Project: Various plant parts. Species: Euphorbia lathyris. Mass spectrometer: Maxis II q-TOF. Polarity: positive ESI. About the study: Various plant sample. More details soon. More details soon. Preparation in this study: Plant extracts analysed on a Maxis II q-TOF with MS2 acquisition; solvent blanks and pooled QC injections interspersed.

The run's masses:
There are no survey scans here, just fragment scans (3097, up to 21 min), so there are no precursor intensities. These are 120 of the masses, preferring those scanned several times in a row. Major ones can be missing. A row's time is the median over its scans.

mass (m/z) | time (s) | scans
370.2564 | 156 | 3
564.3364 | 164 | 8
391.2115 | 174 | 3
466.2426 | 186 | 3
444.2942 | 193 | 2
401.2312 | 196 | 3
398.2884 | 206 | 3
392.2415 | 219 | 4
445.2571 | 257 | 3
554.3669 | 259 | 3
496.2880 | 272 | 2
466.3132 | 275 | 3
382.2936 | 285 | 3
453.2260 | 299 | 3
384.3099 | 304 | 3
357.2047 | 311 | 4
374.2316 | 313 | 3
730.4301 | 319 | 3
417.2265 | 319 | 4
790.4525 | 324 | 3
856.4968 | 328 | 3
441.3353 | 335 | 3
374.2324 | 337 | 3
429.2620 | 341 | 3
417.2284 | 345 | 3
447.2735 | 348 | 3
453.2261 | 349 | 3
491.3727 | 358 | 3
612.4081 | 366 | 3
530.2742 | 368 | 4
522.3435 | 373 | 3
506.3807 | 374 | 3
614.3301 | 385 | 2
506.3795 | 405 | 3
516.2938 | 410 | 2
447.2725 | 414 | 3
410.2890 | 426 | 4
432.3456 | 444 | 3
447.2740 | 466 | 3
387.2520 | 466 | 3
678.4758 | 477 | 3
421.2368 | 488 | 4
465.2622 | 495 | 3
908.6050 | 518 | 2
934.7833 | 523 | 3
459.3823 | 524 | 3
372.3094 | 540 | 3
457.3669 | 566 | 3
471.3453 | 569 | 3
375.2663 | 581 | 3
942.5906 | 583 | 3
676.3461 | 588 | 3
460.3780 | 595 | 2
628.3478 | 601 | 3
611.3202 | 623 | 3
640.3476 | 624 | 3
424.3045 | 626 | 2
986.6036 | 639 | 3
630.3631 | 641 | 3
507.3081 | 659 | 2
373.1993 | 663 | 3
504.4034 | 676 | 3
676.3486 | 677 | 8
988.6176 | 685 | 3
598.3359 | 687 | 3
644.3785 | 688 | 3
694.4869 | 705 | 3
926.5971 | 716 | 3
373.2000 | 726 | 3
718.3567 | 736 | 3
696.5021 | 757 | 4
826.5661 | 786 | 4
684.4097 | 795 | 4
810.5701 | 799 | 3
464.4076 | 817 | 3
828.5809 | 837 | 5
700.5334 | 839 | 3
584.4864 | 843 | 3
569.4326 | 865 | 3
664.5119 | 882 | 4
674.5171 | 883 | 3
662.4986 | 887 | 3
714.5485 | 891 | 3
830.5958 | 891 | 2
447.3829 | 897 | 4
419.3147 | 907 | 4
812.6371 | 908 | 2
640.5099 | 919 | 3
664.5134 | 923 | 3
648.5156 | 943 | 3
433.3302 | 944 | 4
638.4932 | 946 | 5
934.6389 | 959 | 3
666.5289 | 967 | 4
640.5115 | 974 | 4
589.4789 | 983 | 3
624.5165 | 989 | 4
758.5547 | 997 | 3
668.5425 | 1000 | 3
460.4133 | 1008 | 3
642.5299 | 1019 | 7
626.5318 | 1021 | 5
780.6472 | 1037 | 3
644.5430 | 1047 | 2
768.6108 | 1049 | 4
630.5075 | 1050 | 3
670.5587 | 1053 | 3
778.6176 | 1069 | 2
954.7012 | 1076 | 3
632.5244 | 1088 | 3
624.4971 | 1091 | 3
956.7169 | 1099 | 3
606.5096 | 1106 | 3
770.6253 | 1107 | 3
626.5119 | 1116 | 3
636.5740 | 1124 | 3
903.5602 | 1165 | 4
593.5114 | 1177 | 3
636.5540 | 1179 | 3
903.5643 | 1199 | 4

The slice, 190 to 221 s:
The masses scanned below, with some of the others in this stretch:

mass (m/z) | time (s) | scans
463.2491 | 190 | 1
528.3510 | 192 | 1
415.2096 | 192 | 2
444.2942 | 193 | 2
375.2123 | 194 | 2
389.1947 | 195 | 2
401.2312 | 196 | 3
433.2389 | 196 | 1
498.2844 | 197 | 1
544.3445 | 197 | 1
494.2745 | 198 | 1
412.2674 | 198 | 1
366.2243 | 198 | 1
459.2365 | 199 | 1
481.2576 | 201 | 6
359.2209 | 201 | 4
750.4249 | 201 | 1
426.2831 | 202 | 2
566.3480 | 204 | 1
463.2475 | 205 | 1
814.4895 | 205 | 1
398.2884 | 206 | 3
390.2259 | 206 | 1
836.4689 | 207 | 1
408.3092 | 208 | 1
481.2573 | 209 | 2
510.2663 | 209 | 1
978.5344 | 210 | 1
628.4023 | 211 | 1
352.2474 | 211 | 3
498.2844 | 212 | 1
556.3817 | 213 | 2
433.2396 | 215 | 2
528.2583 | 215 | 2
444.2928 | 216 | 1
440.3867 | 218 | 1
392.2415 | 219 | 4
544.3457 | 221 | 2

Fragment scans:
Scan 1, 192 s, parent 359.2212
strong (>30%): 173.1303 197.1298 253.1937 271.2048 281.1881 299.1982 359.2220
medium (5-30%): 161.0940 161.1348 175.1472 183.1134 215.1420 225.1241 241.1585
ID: Composition C22H31O4+; not identified further.
Assigned peaks: 359.2220 = precursor; 299.1982 = C20H27O2+ (C2H4O2 lost); 281.1881 = C20H25O+ (C2H6O3 lost); 271.2048 = C19H27O+ (C3H4O3 lost); 253.1937 = C19H25+; 241.1585 = C17H21O+; 215.1420 = C15H19O+; 175.1472 = C13H19+; 173.1303 = C13H17+

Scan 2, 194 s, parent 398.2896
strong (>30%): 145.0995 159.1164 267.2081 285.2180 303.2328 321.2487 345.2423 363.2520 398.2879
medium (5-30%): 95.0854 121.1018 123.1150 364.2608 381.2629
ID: Composition C22H40NO5+; not identified further. Class: Prenol lipids.
Assigned peaks: 398.2879 = precursor; 381.2629 = C22H37O5+ (NH3 lost); 364.2608 = C22H36O4+•; 363.2520 = C22H35O4+ (H2O + NH3 lost); 345.2423 = C22H33O3+ (2 H2O + NH3 lost); 285.2180 = C20H29O+; 267.2081 = C20H27+; 159.1164 = C12H15+; 145.0995 = C11H13+; 95.0854 = C7H11+

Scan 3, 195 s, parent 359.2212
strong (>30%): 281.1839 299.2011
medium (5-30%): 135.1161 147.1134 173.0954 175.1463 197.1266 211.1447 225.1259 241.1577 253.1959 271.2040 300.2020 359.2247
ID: Composition C22H31O4+; not identified further. A better scan would help confirm this.

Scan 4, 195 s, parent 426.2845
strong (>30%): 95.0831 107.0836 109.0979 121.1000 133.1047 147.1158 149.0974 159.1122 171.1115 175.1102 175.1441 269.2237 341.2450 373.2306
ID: Low-mass fragments fit 147.1158 C11H15+.

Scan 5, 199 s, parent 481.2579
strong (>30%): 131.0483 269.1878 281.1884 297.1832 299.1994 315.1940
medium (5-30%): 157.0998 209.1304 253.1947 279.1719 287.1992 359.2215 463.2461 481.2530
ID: Tentatively jolkinol A, CC1CC2(OC(=O)C=Cc3ccccc3)C(=O)C(CO)=CC3C(CCC4(C)OC4C2C1O)C3(C)C or a related isomer (C29H36O6, [M+H]+).
Assigned peaks: 481.2530 = precursor; 463.2461 = C29H35O5+ (H2O lost); 359.2215 = C22H31O4+; 315.1940 = C20H27O3+; 299.1994 = C20H27O2+; 297.1832 = C20H25O2+; 287.1992 = C19H27O2+; 281.1884 = C20H25O+; 279.1719 = C20H23O+; 269.1878 = C19H25O+; 253.1947 = C19H25+; 209.1304 = C16H17+; 157.0998 = C12H13+; 131.0483 = C9H7O+
Ranked candidates for C29H36O6 [M+H]+: jolkinol A, CC1CC2(OC(=O)C=Cc3ccccc3)C(=O)C(CO)=CC3C(CCC4(C)OC4C2C1O)C3(C)C 0.18; none of these 0.82

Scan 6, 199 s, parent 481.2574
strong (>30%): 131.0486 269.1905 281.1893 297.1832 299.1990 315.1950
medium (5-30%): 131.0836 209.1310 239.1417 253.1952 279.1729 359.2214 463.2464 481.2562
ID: Tentatively jolkinol A, CC1CC2(OC(=O)C=Cc3ccccc3)C(=O)C(CO)=CC3C(CCC4(C)OC4C2C1O)C3(C)C or a related isomer (C29H36O6, [M+H]+).
Assigned peaks: 481.2562 = precursor; 463.2464 = C29H35O5+ (H2O lost); 359.2214 = C22H31O4+; 315.1950 = C20H27O3+; 299.1990 = C20H27O2+; 297.1832 = C20H25O2+; 281.1893 = C20H25O+; 279.1729 = C20H23O+; 253.1952 = C19H25+; 239.1417 = C17H19O+; 209.1310 = C16H17+; 131.0486 = C9H7O+
Ranked candidates for C29H36O6 [M+H]+: jolkinol A, CC1CC2(OC(=O)C=Cc3ccccc3)C(=O)C(CO)=CC3C(CCC4(C)OC4C2C1O)C3(C)C 0.18; none of these 0.82

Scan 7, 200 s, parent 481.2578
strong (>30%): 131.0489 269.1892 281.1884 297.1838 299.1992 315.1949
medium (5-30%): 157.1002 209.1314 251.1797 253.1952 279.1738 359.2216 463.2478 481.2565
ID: Tentatively jolkinol A, CC1CC2(OC(=O)C=Cc3ccccc3)C(=O)C(CO)=CC3C(CCC4(C)OC4C2C1O)C3(C)C or a related isomer (C29H36O6, [M+H]+).
Assigned peaks: 481.2565 = precursor; 463.2478 = C29H35O5+ (H2O lost); 359.2216 = C22H31O4+; 315.1949 = C20H27O3+; 299.1992 = C20H27O2+; 297.1838 = C20H25O2+; 281.1884 = C20H25O+; 279.1738 = C20H23O+; 269.1892 = C19H25O+; 253.1952 = C19H25+; 251.1797 = C19H23+; 209.1314 = C16H17+; 157.1002 = C12H13+; 131.0489 = C9H7O+
Ranked candidates for C29H36O6 [M+H]+: jolkinol A, CC1CC2(OC(=O)C=Cc3ccccc3)C(=O)C(CO)=CC3C(CCC4(C)OC4C2C1O)C3(C)C 0.18; none of these 0.82

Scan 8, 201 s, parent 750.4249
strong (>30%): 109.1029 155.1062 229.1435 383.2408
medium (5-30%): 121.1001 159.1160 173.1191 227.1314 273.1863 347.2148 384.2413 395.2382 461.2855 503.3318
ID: Low-mass fragments fit 159.1160 C12H15+, 155.1062 C9H15O2+.

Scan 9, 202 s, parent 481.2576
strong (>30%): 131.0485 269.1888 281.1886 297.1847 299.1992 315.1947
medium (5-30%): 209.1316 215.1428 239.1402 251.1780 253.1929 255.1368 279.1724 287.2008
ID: Tentatively jolkinol A, CC1CC2(OC(=O)C=Cc3ccccc3)C(=O)C(CO)=CC3C(CCC4(C)OC4C2C1O)C3(C)C or a related isomer (C29H36O6, [M+H]+).
Assigned peaks: 315.1947 = C20H27O3+; 299.1992 = C20H27O2+; 297.1847 = C20H25O2+; 281.1886 = C20H25O+; 279.1724 = C20H23O+; 269.1888 = C19H25O+; 255.1368 = C17H19O2+; 253.1929 = C19H25+; 251.1780 = C19H23+; 239.1402 = C17H19O+; 215.1428 = C15H19O+; 209.1316 = C16H17+; 131.0485 = C9H7O+
Ranked candidates for C29H36O6 [M+H]+: jolkinol A, CC1CC2(OC(=O)C=Cc3ccccc3)C(=O)C(CO)=CC3C(CCC4(C)OC4C2C1O)C3(C)C 0.18; none of these 0.82

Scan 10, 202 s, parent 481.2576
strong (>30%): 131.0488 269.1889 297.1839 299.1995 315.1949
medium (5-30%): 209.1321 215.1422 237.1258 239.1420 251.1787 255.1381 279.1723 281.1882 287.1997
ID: Tentatively jolkinol A, CC1CC2(OC(=O)C=Cc3ccccc3)C(=O)C(CO)=CC3C(CCC4(C)OC4C2C1O)C3(C)C or a related isomer (C29H36O6, [M+H]+).
Assigned peaks: 315.1949 = C20H27O3+; 299.1995 = C20H27O2+; 297.1839 = C20H25O2+; 287.1997 = C19H27O2+; 281.1882 = C20H25O+; 279.1723 = C20H23O+; 269.1889 = C19H25O+; 255.1381 = C17H19O2+; 251.1787 = C19H23+; 239.1420 = C17H19O+; 237.1258 = C17H17O+; 215.1422 = C15H19O+; 209.1321 = C16H17+; 131.0488 = C9H7O+
Ranked candidates for C29H36O6 [M+H]+: jolkinol A, CC1CC2(OC(=O)C=Cc3ccccc3)C(=O)C(CO)=CC3C(CCC4(C)OC4C2C1O)C3(C)C 0.18; none of these 0.82

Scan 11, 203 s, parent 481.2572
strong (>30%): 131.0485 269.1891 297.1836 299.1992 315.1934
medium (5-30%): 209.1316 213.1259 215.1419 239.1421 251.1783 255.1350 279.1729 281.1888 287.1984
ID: Tentatively jolkinol A, CC1CC2(OC(=O)C=Cc3ccccc3)C(=O)C(CO)=CC3C(CCC4(C)OC4C2C1O)C3(C)C or a related isomer (C29H36O6, [M+H]+).
Assigned peaks: 315.1934 = C20H27O3+; 299.1992 = C20H27O2+; 297.1836 = C20H25O2+; 287.1984 = C19H27O2+; 281.1888 = C20H25O+; 279.1729 = C20H23O+; 269.1891 = C19H25O+; 255.1350 = C17H19O2+; 251.1783 = C19H23+; 239.1421 = C17H19O+; 215.1419 = C15H19O+; 213.1259 = C15H17O+; 209.1316 = C16H17+; 131.0485 = C9H7O+
Ranked candidates for C29H36O6 [M+H]+: jolkinol A, CC1CC2(OC(=O)C=Cc3ccccc3)C(=O)C(CO)=CC3C(CCC4(C)OC4C2C1O)C3(C)C 0.18; none of these 0.82

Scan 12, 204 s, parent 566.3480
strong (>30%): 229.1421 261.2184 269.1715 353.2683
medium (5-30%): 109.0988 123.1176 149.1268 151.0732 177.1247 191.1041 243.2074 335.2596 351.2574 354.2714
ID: Unknown.

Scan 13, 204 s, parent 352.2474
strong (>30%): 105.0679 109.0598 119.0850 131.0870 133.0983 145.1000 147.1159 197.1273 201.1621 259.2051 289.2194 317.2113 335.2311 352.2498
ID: Composition C20H34NO4+; not identified further.

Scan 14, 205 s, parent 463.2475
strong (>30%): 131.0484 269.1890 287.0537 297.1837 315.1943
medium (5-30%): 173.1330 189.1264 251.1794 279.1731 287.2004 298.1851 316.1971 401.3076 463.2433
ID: Ion formula probably C29H35O5+. This ion alone may not settle the call.
Assigned peaks: 463.2433 = precursor; 315.1943 = C20H27O3+; 297.1837 = C20H25O2+; 287.2004 = C19H27O2+; 279.1731 = C20H23O+; 269.1890 = C19H25O+; 251.1794 = C19H23+; 189.1264 = C13H17O+; 131.0484 = C9H7O+

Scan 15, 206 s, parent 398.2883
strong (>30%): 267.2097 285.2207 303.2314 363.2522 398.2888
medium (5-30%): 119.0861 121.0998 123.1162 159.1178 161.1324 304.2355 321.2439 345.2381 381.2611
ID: Likely formula C22H36O5 ([M+NH4]+, ion C22H40NO5+). Class: Prenol lipids.
Assigned peaks: 398.2888 = precursor; 381.2611 = C22H37O5+ (NH3 lost); 363.2522 = C22H35O4+ (H2O + NH3 lost); 303.2314 = C20H31O2+; 285.2207 = C20H29O+; 267.2097 = C20H27+; 123.1162 = C9H15+

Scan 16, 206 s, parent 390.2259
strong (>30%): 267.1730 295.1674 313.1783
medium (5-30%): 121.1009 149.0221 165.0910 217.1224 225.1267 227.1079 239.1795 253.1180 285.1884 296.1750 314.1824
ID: Ion formula probably C22H32NO5+.
Assigned peaks: 313.1783 = C20H25O3+ (C2H7NO2 lost); 296.1750 = C20H24O2+•; 295.1674 = C20H23O2+; 267.1730 = C19H23O+; 239.1795 = C18H23+; 225.1267 = C16H17O+; 217.1224 = C14H17O2+; 165.0910 = C10H13O2+; 149.0221 = C8H5O3+

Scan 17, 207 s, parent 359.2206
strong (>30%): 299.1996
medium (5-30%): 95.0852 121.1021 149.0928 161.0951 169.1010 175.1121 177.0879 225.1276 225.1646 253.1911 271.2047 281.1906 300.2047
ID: Losses from the precursor: C2H4O2 to 299.1996. Low-mass fragments fit 169.1010 C13H13+, 95.0852 C7H11+.

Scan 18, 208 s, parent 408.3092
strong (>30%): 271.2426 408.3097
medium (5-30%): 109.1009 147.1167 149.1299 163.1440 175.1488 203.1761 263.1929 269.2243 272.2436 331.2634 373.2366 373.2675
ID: Low-mass fragments fit 147.1167 C11H15+, 109.1009 C8H13+.

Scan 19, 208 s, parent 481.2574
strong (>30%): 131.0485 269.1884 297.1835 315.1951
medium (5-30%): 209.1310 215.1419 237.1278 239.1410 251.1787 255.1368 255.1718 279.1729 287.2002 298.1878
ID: Tentatively jolkinol A, CC1CC2(OC(=O)C=Cc3ccccc3)C(=O)C(CO)=CC3C(CCC4(C)OC4C2C1O)C3(C)C or a related isomer (C29H36O6, [M+H]+).
Assigned peaks: 315.1951 = C20H27O3+; 297.1835 = C20H25O2+; 287.2002 = C19H27O2+; 279.1729 = C20H23O+; 269.1884 = C19H25O+; 255.1718 = C18H23O+; 255.1368 = C17H19O2+; 251.1787 = C19H23+; 239.1410 = C17H19O+; 215.1419 = C15H19O+; 209.1310 = C16H17+; 131.0485 = C9H7O+
Ranked candidates for C29H36O6 [M+H]+: jolkinol A, CC1CC2(OC(=O)C=Cc3ccccc3)C(=O)C(CO)=CC3C(CCC4(C)OC4C2C1O)C3(C)C 0.18; none of these 0.82

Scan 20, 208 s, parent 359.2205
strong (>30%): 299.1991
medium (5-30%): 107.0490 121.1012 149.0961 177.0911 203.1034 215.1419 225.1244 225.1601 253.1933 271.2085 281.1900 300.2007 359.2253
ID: Likely formula C22H30O4 ([M+H]+, ion C22H31O4+).
Assigned peaks: 299.1991 = C20H27O2+ (C2H4O2 lost); 281.1900 = C20H25O+ (C2H6O3 lost); 253.1933 = C19H25+; 215.1419 = C15H19O+; 177.0911 = C11H13O2+; 149.0961 = C10H13O+; 107.0490 = C7H7O+

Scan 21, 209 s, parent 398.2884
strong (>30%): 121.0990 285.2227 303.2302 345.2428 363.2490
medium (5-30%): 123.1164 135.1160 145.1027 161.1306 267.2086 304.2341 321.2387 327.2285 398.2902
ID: Losses from the precursor: H2O + NH3 to 363.2490. Low-mass fragments fit 135.1160 C10H15+, 123.1164 C9H15+.

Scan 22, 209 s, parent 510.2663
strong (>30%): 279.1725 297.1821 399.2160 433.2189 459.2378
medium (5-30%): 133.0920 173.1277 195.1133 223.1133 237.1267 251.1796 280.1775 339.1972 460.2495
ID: Likely formula C26H36O9 ([M+NH4]+, ion C26H40NO9+). A better scan would help confirm this.
Assigned peaks: 460.2495 = C22H38NO9+ (C4H2 lost); 433.2189 = C24H33O7+ (C2H7NO2 lost); 399.2160 = C24H31O5+; 339.1972 = C15H31O8+; 297.1821 = C20H25O2+; 279.1725 = C20H23O+; 251.1796 = C19H23+; 237.1267 = C17H17O+

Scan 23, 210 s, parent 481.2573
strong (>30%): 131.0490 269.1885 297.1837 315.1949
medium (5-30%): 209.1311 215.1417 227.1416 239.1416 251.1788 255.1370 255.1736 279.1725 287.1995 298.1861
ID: Tentatively jolkinol A, CC1CC2(OC(=O)C=Cc3ccccc3)C(=O)C(CO)=CC3C(CCC4(C)OC4C2C1O)C3(C)C or a related isomer (C29H36O6, [M+H]+).
Assigned peaks: 315.1949 = C20H27O3+; 297.1837 = C20H25O2+; 287.1995 = C19H27O2+; 279.1725 = C20H23O+; 269.1885 = C19H25O+; 255.1736 = C18H23O+; 255.1370 = C17H19O2+; 251.1788 = C19H23+; 239.1416 = C17H19O+; 227.1416 = C16H19O+; 215.1417 = C15H19O+; 209.1311 = C16H17+; 131.0490 = C9H7O+
Ranked candidates for C29H36O6 [M+H]+: jolkinol A, CC1CC2(OC(=O)C=Cc3ccccc3)C(=O)C(CO)=CC3C(CCC4(C)OC4C2C1O)C3(C)C 0.18; none of these 0.82

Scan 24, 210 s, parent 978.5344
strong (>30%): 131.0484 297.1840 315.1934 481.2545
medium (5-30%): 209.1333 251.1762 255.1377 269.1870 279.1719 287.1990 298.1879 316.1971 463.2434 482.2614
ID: Likely formula C29H36O6 ([2M+NH4]+, ion C58H76NO12+). This ion alone may not settle the call.
Assigned peaks: 481.2545 = C29H37O6+; 463.2434 = C29H35O5+; 315.1934 = C20H27O3+; 297.1840 = C20H25O2+; 287.1990 = C19H27O2+; 279.1719 = C20H23O+; 269.1870 = C19H25O+; 255.1377 = C17H19O2+; 131.0484 = C9H7O+

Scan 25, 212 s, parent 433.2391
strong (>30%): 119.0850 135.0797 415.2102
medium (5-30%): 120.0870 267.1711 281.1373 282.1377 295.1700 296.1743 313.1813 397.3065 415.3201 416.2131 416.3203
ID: Losses from the precursor: NH3 to 416.2131. Low-mass fragments fit 119.0850 C9H11+.

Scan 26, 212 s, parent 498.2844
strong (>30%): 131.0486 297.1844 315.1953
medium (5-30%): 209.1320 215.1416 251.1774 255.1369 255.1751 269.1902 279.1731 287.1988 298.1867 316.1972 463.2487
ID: Comes out with scan 24, and together they fit one molecule, C29H36O6, as [2M+NH4]+ there and [M+NH4]+ here. So this ion is probably C29H40NO6+.
Assigned peaks: 315.1953 = C20H27O3+; 297.1844 = C20H25O2+; 287.1988 = C19H27O2+; 279.1731 = C20H23O+; 269.1902 = C19H25O+; 255.1369 = C17H19O2+; 251.1774 = C19H23+; 215.1416 = C15H19O+; 209.1320 = C16H17+; 131.0486 = C9H7O+

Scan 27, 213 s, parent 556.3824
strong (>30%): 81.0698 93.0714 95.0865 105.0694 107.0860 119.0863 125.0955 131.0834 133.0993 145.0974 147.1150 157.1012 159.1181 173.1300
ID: Ion formula probably C30H54NO8+. This ion alone may not settle the call.

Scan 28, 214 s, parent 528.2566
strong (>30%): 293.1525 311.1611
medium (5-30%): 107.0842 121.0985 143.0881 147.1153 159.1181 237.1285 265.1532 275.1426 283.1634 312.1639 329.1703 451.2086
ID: Ion formula probably C29H38NO8+.
Assigned peaks: 451.2086 = C27H31O6+ (C2H7NO2 lost); 311.1611 = C20H23O3+; 293.1525 = C20H21O2+; 275.1426 = C20H19O+; 147.1153 = C11H15+; 107.0842 = C8H11+

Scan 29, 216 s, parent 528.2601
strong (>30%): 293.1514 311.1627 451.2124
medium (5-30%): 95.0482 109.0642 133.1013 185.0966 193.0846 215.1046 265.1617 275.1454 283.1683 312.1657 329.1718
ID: Ion formula probably C29H38NO8+. A better scan would help confirm this.
Assigned peaks: 329.1718 = C20H25O4+; 311.1627 = C20H23O3+; 293.1514 = C20H21O2+; 283.1683 = C19H23O2+; 265.1617 = C12H25O6+; 215.1046 = C14H15O2+; 193.0846 = C11H13O3+; 109.0642 = C7H9O+; 95.0482 = C6H7O+

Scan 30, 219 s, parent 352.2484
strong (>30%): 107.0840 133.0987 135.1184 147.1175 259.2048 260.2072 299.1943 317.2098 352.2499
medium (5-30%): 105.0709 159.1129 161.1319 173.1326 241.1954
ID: Ion formula probably C20H34NO4+.

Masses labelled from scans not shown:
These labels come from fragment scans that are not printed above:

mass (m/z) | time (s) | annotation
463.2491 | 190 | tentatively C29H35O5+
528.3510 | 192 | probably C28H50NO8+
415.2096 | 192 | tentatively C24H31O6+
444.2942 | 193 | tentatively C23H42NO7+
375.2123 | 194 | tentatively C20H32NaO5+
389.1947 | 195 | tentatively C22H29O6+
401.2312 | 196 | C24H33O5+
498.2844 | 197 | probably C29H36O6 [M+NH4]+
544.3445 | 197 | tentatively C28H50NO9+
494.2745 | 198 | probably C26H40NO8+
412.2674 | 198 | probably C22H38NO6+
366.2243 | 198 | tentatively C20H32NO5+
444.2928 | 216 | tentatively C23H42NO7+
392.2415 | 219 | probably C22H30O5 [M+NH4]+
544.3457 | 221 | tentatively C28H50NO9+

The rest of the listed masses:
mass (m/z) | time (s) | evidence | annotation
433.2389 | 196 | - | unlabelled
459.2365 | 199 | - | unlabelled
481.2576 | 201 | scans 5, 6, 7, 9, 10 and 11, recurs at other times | tentatively jolkinol A or an isomer, C29H36O6 [M+H]+ (perhaps background, or a peak's tail)
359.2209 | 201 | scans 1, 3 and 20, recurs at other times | probably C22H30O4 [M+H]+ (perhaps background, or a peak's tail)
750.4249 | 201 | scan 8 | unlabelled
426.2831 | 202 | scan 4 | unlabelled
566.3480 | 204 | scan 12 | unlabelled
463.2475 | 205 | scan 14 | tentatively C29H35O5+
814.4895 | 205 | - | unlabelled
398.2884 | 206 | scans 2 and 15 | probably C22H36O5 [M+NH4]+
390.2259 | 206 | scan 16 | tentatively C22H32NO5+
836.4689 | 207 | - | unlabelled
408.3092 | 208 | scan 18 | unlabelled
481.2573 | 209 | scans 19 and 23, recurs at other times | tentatively jolkinol A or an isomer, C29H36O6 [M+H]+ (perhaps background, or a peak's tail)
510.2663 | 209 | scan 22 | probably C26H36O9 [M+NH4]+
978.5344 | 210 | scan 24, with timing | probably [2M+NH4]+ of the molecule that gives 498.2844 (C29H36O6)
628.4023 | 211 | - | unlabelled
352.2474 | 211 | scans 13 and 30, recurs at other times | probably C20H34NO4+ (perhaps background, or a peak's tail)
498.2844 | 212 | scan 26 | probably C29H36O6 [M+NH4]+
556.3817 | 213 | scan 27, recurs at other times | tentatively C30H54NO8+ (perhaps background, or a peak's tail)
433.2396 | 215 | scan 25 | unlabelled
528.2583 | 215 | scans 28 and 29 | tentatively C29H38NO8+
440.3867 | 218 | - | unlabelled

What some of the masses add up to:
- At 212 s, 2 masses probably come from one molecule, C29H36O6: 498.2844 [M+NH4]+ and 978.5344 [2M+NH4]+.